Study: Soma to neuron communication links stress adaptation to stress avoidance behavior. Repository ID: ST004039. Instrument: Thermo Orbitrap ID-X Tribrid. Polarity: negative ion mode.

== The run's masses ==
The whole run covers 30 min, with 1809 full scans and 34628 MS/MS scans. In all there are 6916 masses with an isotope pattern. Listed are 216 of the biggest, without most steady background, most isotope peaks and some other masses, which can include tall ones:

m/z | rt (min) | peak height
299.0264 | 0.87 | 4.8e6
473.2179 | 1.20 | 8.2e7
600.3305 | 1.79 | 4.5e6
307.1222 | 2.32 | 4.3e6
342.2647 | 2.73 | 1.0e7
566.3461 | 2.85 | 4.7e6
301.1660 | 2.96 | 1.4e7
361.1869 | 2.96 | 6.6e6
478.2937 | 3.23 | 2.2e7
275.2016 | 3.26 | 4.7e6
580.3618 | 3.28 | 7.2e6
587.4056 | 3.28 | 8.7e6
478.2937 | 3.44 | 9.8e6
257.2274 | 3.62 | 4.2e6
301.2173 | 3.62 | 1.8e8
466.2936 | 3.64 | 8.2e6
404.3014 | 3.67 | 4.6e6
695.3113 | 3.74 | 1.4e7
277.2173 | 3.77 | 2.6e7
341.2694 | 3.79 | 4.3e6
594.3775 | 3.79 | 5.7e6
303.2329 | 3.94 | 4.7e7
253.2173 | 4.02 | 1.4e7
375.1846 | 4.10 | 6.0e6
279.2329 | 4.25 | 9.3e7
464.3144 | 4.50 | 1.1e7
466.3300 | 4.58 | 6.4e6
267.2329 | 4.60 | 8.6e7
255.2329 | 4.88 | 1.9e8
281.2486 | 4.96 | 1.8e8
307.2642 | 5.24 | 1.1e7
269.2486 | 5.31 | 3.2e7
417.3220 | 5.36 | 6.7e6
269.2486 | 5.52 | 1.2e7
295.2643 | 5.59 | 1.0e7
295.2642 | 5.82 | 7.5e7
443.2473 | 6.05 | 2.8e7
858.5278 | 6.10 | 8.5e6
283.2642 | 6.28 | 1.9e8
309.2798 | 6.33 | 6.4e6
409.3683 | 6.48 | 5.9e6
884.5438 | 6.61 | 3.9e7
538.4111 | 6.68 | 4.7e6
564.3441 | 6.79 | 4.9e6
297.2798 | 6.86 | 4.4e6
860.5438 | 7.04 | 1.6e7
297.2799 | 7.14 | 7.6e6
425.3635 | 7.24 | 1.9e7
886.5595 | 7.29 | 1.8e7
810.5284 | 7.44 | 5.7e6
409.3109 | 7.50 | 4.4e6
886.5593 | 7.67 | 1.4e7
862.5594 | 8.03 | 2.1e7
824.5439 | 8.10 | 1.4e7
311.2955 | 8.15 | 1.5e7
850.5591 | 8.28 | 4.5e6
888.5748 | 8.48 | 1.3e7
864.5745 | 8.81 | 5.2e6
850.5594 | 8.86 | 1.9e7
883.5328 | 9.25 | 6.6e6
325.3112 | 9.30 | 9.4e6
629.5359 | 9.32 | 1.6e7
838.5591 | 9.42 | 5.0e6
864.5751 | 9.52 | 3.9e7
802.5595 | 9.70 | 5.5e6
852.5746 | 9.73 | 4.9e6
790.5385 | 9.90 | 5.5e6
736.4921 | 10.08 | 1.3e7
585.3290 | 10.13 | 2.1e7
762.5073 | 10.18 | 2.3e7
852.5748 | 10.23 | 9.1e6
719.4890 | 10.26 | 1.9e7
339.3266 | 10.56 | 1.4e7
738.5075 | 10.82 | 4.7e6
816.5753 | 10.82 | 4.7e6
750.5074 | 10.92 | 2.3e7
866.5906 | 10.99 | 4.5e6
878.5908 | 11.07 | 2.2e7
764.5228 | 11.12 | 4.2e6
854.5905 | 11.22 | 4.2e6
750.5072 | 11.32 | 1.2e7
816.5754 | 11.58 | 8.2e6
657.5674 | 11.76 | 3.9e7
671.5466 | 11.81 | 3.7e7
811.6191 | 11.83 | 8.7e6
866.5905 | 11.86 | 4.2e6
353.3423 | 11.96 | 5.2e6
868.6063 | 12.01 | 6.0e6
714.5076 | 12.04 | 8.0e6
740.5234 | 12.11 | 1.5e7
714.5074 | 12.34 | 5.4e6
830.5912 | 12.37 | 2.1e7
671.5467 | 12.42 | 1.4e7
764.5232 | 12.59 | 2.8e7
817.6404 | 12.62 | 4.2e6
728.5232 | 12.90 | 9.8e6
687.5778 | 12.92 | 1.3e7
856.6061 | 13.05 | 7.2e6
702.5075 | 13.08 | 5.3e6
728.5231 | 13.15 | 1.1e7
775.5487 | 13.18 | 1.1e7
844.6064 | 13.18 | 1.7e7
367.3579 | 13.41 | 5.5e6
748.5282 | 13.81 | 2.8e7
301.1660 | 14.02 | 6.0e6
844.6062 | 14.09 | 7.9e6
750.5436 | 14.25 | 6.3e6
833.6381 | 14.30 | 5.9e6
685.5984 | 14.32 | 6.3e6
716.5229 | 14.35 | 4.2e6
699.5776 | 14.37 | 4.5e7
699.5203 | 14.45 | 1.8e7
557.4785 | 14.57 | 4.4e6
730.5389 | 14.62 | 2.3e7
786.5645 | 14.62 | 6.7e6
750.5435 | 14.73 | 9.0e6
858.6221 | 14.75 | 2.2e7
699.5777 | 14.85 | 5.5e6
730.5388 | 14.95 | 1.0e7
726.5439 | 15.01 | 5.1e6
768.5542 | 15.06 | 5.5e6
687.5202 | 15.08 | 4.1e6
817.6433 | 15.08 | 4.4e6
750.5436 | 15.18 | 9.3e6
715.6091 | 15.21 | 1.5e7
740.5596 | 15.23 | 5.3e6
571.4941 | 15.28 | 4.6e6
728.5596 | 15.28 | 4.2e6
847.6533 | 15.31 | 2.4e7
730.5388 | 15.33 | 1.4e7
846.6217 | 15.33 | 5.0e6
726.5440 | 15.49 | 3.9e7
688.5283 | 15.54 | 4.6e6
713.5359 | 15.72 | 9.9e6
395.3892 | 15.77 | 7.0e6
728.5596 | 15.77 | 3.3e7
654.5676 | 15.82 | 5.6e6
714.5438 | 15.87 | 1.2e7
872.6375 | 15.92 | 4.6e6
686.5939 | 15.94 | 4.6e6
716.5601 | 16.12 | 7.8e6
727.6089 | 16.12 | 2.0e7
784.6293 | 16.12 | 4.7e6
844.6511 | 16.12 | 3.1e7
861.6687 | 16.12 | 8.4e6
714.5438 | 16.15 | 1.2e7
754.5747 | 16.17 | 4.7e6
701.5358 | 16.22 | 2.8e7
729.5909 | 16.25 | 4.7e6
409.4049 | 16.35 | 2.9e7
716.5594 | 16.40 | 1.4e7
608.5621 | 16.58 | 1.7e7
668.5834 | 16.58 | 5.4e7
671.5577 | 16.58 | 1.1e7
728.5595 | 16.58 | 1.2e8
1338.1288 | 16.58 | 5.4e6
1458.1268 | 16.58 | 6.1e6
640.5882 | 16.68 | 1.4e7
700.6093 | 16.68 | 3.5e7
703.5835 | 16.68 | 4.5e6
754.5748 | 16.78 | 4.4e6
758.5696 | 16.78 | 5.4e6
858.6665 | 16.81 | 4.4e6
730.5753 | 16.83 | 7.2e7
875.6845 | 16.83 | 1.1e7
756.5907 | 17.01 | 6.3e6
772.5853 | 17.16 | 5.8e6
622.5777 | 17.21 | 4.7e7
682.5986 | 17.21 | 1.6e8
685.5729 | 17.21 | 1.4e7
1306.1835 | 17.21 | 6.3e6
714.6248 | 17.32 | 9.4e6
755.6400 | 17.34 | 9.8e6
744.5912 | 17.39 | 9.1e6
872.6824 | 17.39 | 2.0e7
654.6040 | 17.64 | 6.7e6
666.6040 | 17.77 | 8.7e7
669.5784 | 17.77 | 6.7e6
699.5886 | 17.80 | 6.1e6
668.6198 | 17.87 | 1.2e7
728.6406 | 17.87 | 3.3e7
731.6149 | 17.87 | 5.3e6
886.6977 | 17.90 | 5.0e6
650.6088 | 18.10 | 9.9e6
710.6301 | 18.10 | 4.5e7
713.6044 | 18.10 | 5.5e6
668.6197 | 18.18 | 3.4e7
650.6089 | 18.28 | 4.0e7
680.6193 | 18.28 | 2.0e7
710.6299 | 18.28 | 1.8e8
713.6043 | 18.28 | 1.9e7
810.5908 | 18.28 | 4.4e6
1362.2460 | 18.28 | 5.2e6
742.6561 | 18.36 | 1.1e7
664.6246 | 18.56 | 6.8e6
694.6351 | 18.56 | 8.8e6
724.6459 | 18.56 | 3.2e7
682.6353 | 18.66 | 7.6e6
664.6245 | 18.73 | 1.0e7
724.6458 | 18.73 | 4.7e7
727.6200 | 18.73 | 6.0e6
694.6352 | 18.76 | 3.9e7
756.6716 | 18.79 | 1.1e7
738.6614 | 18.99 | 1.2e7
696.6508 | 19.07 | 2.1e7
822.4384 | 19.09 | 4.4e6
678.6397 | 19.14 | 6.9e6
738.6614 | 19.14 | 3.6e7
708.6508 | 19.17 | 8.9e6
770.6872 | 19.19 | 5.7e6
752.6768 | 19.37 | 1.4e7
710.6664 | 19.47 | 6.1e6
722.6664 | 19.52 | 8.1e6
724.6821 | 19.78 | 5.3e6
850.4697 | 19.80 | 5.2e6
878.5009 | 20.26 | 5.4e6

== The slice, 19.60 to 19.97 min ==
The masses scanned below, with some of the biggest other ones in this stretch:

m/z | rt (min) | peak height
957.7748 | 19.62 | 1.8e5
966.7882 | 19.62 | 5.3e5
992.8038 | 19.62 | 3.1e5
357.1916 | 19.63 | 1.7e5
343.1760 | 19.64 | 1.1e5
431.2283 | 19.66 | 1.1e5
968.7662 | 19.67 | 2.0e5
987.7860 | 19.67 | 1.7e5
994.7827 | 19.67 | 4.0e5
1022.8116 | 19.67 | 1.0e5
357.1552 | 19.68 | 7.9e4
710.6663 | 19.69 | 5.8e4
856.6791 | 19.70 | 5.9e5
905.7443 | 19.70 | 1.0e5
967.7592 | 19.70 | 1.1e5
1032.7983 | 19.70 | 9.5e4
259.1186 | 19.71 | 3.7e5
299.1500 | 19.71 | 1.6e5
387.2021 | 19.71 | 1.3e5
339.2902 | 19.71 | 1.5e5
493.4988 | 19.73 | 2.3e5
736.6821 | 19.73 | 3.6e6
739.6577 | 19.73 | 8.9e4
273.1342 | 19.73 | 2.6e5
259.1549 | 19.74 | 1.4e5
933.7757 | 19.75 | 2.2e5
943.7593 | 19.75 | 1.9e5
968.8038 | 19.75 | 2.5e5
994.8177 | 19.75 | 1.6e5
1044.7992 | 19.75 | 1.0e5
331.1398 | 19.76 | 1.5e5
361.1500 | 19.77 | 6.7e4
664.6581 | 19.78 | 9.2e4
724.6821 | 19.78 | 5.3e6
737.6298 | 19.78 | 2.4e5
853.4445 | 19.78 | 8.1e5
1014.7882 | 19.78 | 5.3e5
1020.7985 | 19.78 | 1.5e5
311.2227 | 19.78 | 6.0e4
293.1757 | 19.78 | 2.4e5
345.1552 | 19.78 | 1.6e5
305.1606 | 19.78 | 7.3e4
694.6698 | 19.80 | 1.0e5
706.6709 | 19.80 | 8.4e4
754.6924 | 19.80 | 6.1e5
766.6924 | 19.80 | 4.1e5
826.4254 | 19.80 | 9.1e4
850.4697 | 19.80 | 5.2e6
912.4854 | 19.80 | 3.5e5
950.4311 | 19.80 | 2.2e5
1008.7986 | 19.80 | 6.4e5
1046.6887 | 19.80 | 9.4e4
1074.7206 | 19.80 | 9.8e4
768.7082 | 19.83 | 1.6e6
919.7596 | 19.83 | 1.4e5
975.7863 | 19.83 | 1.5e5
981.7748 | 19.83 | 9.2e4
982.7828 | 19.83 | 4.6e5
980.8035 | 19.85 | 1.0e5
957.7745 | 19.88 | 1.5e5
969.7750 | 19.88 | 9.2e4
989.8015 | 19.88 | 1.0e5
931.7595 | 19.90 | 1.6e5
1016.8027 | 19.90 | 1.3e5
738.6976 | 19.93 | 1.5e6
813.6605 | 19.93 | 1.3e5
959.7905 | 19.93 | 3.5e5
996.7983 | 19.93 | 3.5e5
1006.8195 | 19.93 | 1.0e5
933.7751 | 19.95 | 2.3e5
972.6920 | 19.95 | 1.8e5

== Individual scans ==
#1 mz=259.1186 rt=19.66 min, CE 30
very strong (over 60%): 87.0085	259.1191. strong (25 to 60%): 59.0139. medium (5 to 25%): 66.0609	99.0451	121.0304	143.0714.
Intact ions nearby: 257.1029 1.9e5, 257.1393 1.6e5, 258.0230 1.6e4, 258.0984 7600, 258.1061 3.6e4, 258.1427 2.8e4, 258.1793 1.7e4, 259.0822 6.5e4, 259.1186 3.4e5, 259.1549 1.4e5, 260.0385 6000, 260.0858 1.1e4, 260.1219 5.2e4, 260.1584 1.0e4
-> Ion formula C12H19O6-; adduct and structure open.
Peaks:
59.0139 C2H3O2-
87.0085 C3H3O3-
99.0451 C5H7O2-
121.0304 C7H5O2-
143.0714 C7H11O3-
259.1191 C12H19O6- (precursor)

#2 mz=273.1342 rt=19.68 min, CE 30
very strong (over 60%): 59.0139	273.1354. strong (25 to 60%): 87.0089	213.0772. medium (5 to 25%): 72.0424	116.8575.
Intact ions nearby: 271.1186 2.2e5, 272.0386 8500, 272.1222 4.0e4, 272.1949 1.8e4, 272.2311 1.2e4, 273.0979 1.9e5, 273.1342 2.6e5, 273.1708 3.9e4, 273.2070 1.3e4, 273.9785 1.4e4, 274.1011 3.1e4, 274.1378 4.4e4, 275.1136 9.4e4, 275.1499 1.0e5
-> Ion formula C13H21O6-; adduct and structure open.
Peaks:
59.0139 C2H3O2-
87.0089 C3H3O3-
213.0772 C10H13O5-
273.1354 C13H21O6- (precursor)

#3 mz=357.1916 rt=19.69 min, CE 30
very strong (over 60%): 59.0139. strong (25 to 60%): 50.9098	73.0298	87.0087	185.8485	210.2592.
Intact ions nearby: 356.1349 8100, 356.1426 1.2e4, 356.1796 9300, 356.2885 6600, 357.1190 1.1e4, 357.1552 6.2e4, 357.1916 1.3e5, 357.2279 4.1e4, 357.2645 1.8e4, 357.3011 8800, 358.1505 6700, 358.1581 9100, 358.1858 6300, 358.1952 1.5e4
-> Ion formula C18H29O7-; adduct and structure open.
Peaks:
59.0139 C2H3O2-
73.0298 C3H5O2-
87.0087 C3H3O3-

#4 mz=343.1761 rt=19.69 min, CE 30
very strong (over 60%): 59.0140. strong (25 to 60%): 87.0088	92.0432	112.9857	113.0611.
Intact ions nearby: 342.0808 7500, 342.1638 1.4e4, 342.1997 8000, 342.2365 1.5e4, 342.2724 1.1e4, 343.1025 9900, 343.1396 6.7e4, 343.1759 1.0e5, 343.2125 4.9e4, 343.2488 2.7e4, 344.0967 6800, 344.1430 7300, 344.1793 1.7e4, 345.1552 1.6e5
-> Ion formula C17H27O7-; adduct and structure open.
Peaks:
59.0140 C2H3O2-
87.0088 C3H3O3-
113.0611 C6H9O2-

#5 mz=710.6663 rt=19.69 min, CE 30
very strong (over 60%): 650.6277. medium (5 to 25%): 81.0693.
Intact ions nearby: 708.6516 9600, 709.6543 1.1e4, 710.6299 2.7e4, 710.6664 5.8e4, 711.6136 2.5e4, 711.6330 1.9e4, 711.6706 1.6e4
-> Ion formula C44H88NO5-; adduct and structure open. This scan alone may not settle the call.

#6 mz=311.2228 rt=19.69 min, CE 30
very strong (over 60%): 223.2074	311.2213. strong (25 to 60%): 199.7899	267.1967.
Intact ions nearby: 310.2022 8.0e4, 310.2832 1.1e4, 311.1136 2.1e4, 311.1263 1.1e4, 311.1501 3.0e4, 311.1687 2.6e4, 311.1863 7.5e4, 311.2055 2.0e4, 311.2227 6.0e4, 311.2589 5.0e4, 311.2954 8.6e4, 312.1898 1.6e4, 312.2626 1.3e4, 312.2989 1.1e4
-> Ion formula C18H31O4-; adduct and structure open.
Peaks:
223.2074 C15H27O-
267.1967 C16H27O3-
311.2213 C18H31O4- (precursor)

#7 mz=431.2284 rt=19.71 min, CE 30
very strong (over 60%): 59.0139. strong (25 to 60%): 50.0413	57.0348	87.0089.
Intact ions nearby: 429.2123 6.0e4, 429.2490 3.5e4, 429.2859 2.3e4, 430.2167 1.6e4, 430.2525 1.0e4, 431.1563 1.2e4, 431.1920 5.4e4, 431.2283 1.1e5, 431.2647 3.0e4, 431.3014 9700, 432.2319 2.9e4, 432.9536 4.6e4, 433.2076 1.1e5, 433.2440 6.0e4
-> Ion formula C21H35O9-; adduct and structure open.
Peaks:
57.0348 C3H5O-
59.0139 C2H3O2-
87.0089 C3H3O3-

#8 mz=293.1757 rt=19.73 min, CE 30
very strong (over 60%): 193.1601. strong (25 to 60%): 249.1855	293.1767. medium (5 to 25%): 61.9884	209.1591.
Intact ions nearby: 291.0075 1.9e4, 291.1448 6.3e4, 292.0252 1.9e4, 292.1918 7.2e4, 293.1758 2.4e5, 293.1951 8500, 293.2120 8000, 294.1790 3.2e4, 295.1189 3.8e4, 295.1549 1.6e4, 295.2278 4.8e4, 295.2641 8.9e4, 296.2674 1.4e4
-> Ion formula C17H25O4-; adduct and structure open.
Peaks:
193.1601 C13H21O-
249.1855 C16H25O2-
293.1767 C17H25O4- (precursor)

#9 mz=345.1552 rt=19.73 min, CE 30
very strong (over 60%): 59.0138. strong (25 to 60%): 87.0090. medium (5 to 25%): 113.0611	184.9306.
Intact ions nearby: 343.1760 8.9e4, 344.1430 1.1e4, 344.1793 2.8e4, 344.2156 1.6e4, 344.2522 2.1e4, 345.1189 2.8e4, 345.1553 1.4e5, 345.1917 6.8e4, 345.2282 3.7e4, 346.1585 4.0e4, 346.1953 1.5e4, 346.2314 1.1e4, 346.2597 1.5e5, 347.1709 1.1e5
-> Ion formula C16H25O8-; adduct and structure open.
Peaks:
59.0138 C2H3O2-
87.0090 C3H3O3-
113.0611 C6H9O2-

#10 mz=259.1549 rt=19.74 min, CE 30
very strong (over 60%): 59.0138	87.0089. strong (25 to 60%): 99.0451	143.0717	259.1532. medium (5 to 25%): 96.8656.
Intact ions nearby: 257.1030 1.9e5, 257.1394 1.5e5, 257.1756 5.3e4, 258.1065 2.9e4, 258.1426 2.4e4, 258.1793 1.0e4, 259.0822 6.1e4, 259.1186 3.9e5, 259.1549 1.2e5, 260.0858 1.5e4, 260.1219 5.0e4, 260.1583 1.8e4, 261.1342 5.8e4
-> Ion formula C13H23O5-; adduct and structure open.
Peaks:
59.0138 C2H3O2-
87.0089 C3H3O3-
99.0451 C5H7O2-
143.0717 C7H11O3-
259.1532 C13H23O5- (precursor)

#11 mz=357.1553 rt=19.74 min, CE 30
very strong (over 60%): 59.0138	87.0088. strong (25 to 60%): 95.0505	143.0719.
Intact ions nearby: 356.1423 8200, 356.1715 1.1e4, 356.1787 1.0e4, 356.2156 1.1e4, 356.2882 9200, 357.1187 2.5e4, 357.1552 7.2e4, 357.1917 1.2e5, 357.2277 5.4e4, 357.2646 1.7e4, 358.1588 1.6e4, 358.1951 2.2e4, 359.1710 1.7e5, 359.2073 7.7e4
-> Ion formula C17H25O8-; adduct and structure open.
Peaks:
59.0138 C2H3O2-
87.0088 C3H3O3-
95.0505 C6H7O-
143.0719 C7H11O3-

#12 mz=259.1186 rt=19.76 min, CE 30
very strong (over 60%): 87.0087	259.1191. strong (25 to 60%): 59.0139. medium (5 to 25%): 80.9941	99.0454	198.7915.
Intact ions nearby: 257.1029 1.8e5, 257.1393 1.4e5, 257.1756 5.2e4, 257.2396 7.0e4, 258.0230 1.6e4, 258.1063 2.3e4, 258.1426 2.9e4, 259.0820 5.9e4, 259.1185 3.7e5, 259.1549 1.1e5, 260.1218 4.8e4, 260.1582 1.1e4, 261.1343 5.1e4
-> Ion formula C12H19O6-; adduct and structure open.
Chance of each structure for C12H20O6 [M-H]-:
8-[(2S,4S)-2,4-dihydroxy-3-oxooxolan-2-yl]octanoic acid, O=C(O)CCCCCCCC1(O)OCC(O)C1=O: 17%
CC(C)=C(O)C1(O)C(O)C(O)C(O)(C=O)C1(C)C: 9%
something else: 74%
Peaks:
59.0139 C2H3O2-
87.0087 C3H3O3-
99.0454 C5H7O2-
259.1191 C12H19O6- (precursor)

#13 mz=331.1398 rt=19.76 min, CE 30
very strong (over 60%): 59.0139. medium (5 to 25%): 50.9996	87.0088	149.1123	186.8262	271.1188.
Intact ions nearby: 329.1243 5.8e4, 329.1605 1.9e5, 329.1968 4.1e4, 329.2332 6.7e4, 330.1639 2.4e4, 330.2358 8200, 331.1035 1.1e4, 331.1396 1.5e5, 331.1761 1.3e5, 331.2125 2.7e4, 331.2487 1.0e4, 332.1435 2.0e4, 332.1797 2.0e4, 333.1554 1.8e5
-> Ion formula C15H23O8-; adduct and structure open.
Peaks:
59.0139 C2H3O2-
87.0088 C3H3O3-
271.1188 C13H19O6-

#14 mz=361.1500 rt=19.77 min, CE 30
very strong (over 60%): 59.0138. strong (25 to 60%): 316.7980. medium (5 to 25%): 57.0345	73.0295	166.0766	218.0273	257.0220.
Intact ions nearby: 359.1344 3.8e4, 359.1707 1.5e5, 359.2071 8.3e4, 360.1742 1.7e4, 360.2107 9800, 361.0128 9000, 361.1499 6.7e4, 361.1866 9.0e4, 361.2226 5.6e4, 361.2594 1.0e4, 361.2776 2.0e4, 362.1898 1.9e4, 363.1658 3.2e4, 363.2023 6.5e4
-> Ion formula probably C16H25O9-. The spectrum may be mixed.
Peaks:
57.0345 C3H5O-
59.0138 C2H3O2-
73.0295 C3H5O2-

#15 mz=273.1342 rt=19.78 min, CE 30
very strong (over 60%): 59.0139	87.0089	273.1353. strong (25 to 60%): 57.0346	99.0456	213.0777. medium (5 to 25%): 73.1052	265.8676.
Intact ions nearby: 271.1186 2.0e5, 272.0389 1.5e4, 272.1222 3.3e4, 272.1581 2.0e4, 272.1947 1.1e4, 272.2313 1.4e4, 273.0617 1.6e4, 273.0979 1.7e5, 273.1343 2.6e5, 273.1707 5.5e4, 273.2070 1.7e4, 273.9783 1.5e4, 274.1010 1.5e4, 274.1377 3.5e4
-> Ion formula C13H21O6-; adduct and structure open.
Peaks:
57.0346 C3H5O-
59.0139 C2H3O2-
87.0089 C3H3O3-
99.0456 C5H7O2-
213.0777 C10H13O5-
273.1353 C13H21O6- (precursor)

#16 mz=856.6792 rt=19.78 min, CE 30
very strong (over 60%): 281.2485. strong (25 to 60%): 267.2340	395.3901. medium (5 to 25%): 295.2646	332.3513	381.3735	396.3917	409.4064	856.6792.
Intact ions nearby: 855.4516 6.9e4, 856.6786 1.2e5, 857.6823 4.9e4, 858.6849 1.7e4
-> Lipid PE 44:1 (C49H96NO8P, [M-H]-); chains and positions are not fixed.
Peaks:
281.2485 C18H33O2-
295.2646 C19H35O2-
381.3735 C25H49O2-
395.3901 C26H51O2-
409.4064 C27H53O2-
856.6792 C49H95NO8P- (precursor)

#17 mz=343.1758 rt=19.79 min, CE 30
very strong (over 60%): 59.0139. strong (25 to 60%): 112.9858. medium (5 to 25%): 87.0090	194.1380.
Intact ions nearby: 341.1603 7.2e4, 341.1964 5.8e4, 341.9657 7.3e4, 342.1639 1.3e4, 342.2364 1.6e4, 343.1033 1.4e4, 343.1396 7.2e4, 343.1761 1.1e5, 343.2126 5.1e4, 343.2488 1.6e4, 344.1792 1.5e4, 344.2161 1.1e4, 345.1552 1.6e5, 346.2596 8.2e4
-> Ion formula C17H27O7-; adduct and structure open.
Peaks:
59.0139 C2H3O2-
87.0090 C3H3O3-

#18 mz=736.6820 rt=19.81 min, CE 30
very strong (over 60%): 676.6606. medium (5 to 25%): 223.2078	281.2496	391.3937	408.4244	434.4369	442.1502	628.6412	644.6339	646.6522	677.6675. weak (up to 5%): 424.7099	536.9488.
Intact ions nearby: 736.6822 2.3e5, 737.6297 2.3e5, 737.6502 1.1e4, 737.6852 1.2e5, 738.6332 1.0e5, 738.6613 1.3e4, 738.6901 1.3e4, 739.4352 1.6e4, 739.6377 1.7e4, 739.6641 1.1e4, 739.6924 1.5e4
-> C46H90NO5-; most likely C44H87NO3 as [M+CH3COO]-. No structure assigned. Likely class: Sphingolipids.
Peaks:
281.2496 C18H33O2-
391.3937 C27H51O-
434.4369 C29H56NO-
628.6412 C43H82NO-
644.6339 C43H82NO2-
646.6522 C43H84NO2-
676.6606 C44H86NO3-

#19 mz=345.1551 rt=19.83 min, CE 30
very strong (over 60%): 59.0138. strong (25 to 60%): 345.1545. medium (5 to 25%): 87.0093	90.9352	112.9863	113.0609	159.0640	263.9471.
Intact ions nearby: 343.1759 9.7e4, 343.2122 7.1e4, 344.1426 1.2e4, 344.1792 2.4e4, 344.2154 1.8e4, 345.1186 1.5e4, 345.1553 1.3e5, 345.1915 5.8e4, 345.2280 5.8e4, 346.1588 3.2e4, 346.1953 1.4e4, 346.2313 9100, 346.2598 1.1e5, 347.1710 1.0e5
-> Ion formula C16H25O8-; adduct and structure open.
Peaks:
59.0138 C2H3O2-
87.0093 C3H3O3-
113.0609 C6H9O2-
345.1545 C16H25O8- (precursor)

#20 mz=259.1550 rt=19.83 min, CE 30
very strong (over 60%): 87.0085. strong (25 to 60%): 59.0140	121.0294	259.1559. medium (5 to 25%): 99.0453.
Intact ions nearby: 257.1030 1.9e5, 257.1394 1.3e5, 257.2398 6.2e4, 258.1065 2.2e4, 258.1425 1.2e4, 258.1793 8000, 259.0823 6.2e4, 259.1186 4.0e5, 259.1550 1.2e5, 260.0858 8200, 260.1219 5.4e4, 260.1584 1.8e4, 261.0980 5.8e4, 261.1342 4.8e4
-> Ion formula C13H23O5-; adduct and structure open.
Peaks:
59.0140 C2H3O2-
87.0085 C3H3O3-
99.0453 C5H7O2-
121.0294 C7H5O2-
259.1559 C13H23O5- (precursor)

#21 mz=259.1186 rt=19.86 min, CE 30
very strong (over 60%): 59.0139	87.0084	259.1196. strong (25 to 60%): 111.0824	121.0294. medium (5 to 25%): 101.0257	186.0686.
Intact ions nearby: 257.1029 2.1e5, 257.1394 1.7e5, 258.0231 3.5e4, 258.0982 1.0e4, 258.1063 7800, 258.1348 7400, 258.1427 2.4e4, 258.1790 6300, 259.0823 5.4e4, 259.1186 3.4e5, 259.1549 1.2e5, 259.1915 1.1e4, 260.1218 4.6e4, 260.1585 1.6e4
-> Ion formula C12H19O6-; adduct and structure open.
Peaks:
59.0139 C2H3O2-
87.0084 C3H3O3-
111.0824 C7H11O-
121.0294 C7H5O2-
186.0686 C12H10O2-•
259.1196 C12H19O6- (precursor)

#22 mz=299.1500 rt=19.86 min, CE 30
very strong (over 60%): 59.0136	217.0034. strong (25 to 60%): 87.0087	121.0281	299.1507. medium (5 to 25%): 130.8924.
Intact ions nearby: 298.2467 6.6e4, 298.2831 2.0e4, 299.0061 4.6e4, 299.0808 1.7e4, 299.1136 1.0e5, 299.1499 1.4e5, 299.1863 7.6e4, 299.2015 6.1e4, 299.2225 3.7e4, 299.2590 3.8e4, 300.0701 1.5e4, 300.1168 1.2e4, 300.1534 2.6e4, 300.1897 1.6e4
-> Ion formula probably C15H23O6-. This scan alone may not settle the call. The spectrum may be mixed.

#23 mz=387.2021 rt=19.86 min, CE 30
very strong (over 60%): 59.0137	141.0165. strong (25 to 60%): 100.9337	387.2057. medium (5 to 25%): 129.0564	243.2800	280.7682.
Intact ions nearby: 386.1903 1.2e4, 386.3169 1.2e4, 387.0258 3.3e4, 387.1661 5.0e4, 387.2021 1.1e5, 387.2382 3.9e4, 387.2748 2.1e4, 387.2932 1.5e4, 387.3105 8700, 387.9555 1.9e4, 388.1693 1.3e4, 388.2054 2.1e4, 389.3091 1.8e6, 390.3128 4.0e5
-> Ion formula probably C19H31O8-. This scan alone may not settle the call. Some main peaks are unassigned, so the spectrum may be mixed. The spectrum may be mixed.

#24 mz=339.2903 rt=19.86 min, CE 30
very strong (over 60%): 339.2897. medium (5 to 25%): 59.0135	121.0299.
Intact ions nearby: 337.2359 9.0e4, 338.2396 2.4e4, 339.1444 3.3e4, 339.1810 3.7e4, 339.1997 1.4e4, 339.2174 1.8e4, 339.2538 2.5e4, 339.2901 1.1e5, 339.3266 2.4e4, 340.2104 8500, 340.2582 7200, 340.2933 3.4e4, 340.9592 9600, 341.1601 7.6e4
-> Ion formula probably C21H39O3-. This scan alone may not settle the call. The spectrum may be mixed.

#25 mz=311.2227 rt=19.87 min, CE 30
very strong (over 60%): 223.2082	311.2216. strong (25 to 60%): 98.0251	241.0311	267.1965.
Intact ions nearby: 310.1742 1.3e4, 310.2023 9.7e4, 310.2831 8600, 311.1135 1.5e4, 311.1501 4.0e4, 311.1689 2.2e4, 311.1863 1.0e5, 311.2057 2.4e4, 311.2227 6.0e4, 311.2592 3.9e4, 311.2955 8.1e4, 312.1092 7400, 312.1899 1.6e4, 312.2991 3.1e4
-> Ion formula probably C18H31O4-. The spectrum may be mixed.

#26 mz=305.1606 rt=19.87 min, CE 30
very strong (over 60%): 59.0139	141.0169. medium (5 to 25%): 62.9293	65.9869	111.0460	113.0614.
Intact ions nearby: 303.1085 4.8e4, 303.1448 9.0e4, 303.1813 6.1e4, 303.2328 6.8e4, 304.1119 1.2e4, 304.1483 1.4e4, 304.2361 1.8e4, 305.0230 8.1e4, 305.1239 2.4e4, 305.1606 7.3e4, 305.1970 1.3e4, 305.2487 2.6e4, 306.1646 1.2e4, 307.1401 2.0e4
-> Ion formula C14H25O7-; adduct and structure open. This ion alone may not settle the call. The spectrum may be mixed.
Peaks:
59.0139 C2H3O2-
111.0460 C6H7O2-
113.0614 C6H9O2-

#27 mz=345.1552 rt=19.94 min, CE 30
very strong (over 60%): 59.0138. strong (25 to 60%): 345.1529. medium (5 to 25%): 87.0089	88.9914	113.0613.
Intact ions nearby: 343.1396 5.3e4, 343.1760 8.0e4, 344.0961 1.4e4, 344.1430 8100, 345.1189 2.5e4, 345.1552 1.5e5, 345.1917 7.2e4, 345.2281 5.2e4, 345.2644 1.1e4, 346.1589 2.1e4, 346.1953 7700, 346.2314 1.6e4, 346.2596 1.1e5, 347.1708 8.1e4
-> Ion formula C16H25O8-; adduct and structure open.
Peaks:
59.0138 C2H3O2-
87.0089 C3H3O3-
113.0613 C6H9O2-
345.1529 C16H25O8- (precursor)

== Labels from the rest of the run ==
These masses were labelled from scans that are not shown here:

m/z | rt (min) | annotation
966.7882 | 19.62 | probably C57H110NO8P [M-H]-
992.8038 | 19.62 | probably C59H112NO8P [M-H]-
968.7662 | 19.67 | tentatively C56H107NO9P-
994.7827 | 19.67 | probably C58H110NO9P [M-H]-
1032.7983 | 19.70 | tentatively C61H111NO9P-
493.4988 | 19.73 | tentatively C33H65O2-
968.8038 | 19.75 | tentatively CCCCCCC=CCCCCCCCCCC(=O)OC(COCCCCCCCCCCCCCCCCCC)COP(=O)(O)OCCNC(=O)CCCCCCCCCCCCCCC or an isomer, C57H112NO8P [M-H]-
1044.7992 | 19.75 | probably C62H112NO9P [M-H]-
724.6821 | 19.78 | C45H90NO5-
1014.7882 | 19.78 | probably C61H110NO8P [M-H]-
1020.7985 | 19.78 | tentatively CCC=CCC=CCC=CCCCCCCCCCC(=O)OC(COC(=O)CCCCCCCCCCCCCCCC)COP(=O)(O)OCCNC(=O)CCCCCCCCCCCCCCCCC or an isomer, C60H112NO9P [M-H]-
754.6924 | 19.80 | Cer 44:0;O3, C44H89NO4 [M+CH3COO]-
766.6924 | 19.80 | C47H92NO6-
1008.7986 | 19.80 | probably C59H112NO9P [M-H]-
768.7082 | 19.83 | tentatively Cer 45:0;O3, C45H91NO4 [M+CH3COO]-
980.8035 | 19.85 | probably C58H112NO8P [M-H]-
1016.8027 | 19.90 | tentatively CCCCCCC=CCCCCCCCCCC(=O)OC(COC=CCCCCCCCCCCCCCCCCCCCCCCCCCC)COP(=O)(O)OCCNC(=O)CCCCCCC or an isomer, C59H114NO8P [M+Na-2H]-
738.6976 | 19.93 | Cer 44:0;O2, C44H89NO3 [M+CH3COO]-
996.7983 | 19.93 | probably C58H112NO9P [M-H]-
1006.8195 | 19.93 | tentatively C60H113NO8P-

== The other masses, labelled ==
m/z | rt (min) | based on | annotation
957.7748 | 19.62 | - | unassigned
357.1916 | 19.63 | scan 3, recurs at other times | C18H29O7- (perhaps background, or a peak's tail)
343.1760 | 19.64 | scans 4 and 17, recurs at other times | C17H27O7- (perhaps background, or a peak's tail)
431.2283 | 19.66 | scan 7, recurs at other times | C21H35O9- (perhaps background, or a peak's tail)
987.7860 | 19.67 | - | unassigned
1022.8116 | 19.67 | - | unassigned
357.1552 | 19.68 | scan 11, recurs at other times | C17H25O8- (perhaps background, or a peak's tail)
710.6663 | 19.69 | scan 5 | probably C44H88NO5-
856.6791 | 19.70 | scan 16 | PE 44:1, C49H96NO8P [M-H]-
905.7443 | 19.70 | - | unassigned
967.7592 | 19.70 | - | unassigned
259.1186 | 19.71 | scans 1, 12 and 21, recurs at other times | C12H19O6- (perhaps background, or a peak's tail)
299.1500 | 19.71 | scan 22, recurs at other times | tentatively C15H23O6- (the spectrum may be mixed) (perhaps background, or a peak's tail)
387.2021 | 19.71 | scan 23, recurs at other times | tentatively C19H31O8- (the spectrum may be mixed) (perhaps background, or a peak's tail)
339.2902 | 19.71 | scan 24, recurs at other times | tentatively C21H39O3- (the spectrum may be mixed) (perhaps background, or a peak's tail)
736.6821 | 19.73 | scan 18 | probably C44H87NO3 [M+CH3COO]-
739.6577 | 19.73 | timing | probably [M+NO3]- of the molecule that gives 736.6821 (C44H87NO3)
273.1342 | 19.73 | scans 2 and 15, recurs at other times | C13H21O6- (perhaps background, or a peak's tail)
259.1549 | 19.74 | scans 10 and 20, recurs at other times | C13H23O5- (perhaps background, or a peak's tail)
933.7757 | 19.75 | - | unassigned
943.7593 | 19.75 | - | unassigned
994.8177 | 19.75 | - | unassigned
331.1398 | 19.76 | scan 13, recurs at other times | C15H23O8- (perhaps background, or a peak's tail)
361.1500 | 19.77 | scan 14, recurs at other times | tentatively C16H25O9- (the spectrum may be mixed) (perhaps background, or a peak's tail)
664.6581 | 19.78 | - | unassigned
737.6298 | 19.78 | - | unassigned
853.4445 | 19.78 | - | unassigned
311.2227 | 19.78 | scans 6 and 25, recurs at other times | C18H31O4- (perhaps background, or a peak's tail)
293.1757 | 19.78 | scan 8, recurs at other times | C17H25O4- (perhaps background, or a peak's tail)
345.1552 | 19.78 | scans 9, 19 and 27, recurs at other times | C16H25O8- (perhaps background, or a peak's tail)
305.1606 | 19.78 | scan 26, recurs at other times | probably C14H25O7- (the spectrum may be mixed) (perhaps background, or a peak's tail)
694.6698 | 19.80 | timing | probably [M-H]- of the molecule that gives 754.6924 (Cer 44:0;O3)
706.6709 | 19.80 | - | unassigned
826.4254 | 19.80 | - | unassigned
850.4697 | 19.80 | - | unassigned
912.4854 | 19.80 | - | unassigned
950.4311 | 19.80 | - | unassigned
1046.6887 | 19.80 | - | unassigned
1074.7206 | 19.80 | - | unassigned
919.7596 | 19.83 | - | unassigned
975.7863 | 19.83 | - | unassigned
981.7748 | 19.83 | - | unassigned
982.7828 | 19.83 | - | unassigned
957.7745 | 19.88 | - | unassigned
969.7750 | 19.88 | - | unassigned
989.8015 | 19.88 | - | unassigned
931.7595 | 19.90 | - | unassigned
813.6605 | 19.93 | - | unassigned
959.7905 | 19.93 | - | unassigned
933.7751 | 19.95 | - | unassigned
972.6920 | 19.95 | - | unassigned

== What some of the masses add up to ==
- At 19.73 min, 2 masses probably come from one molecule, C44H87NO3: 736.6821 [M+CH3COO]- and 739.6577 [M+NO3]-.
- At 19.80 min, 2 masses probably come from one molecule, Cer 44:0;O3 (C44H89NO4): 754.6924 [M+CH3COO]- and 694.6698 [M-H]-.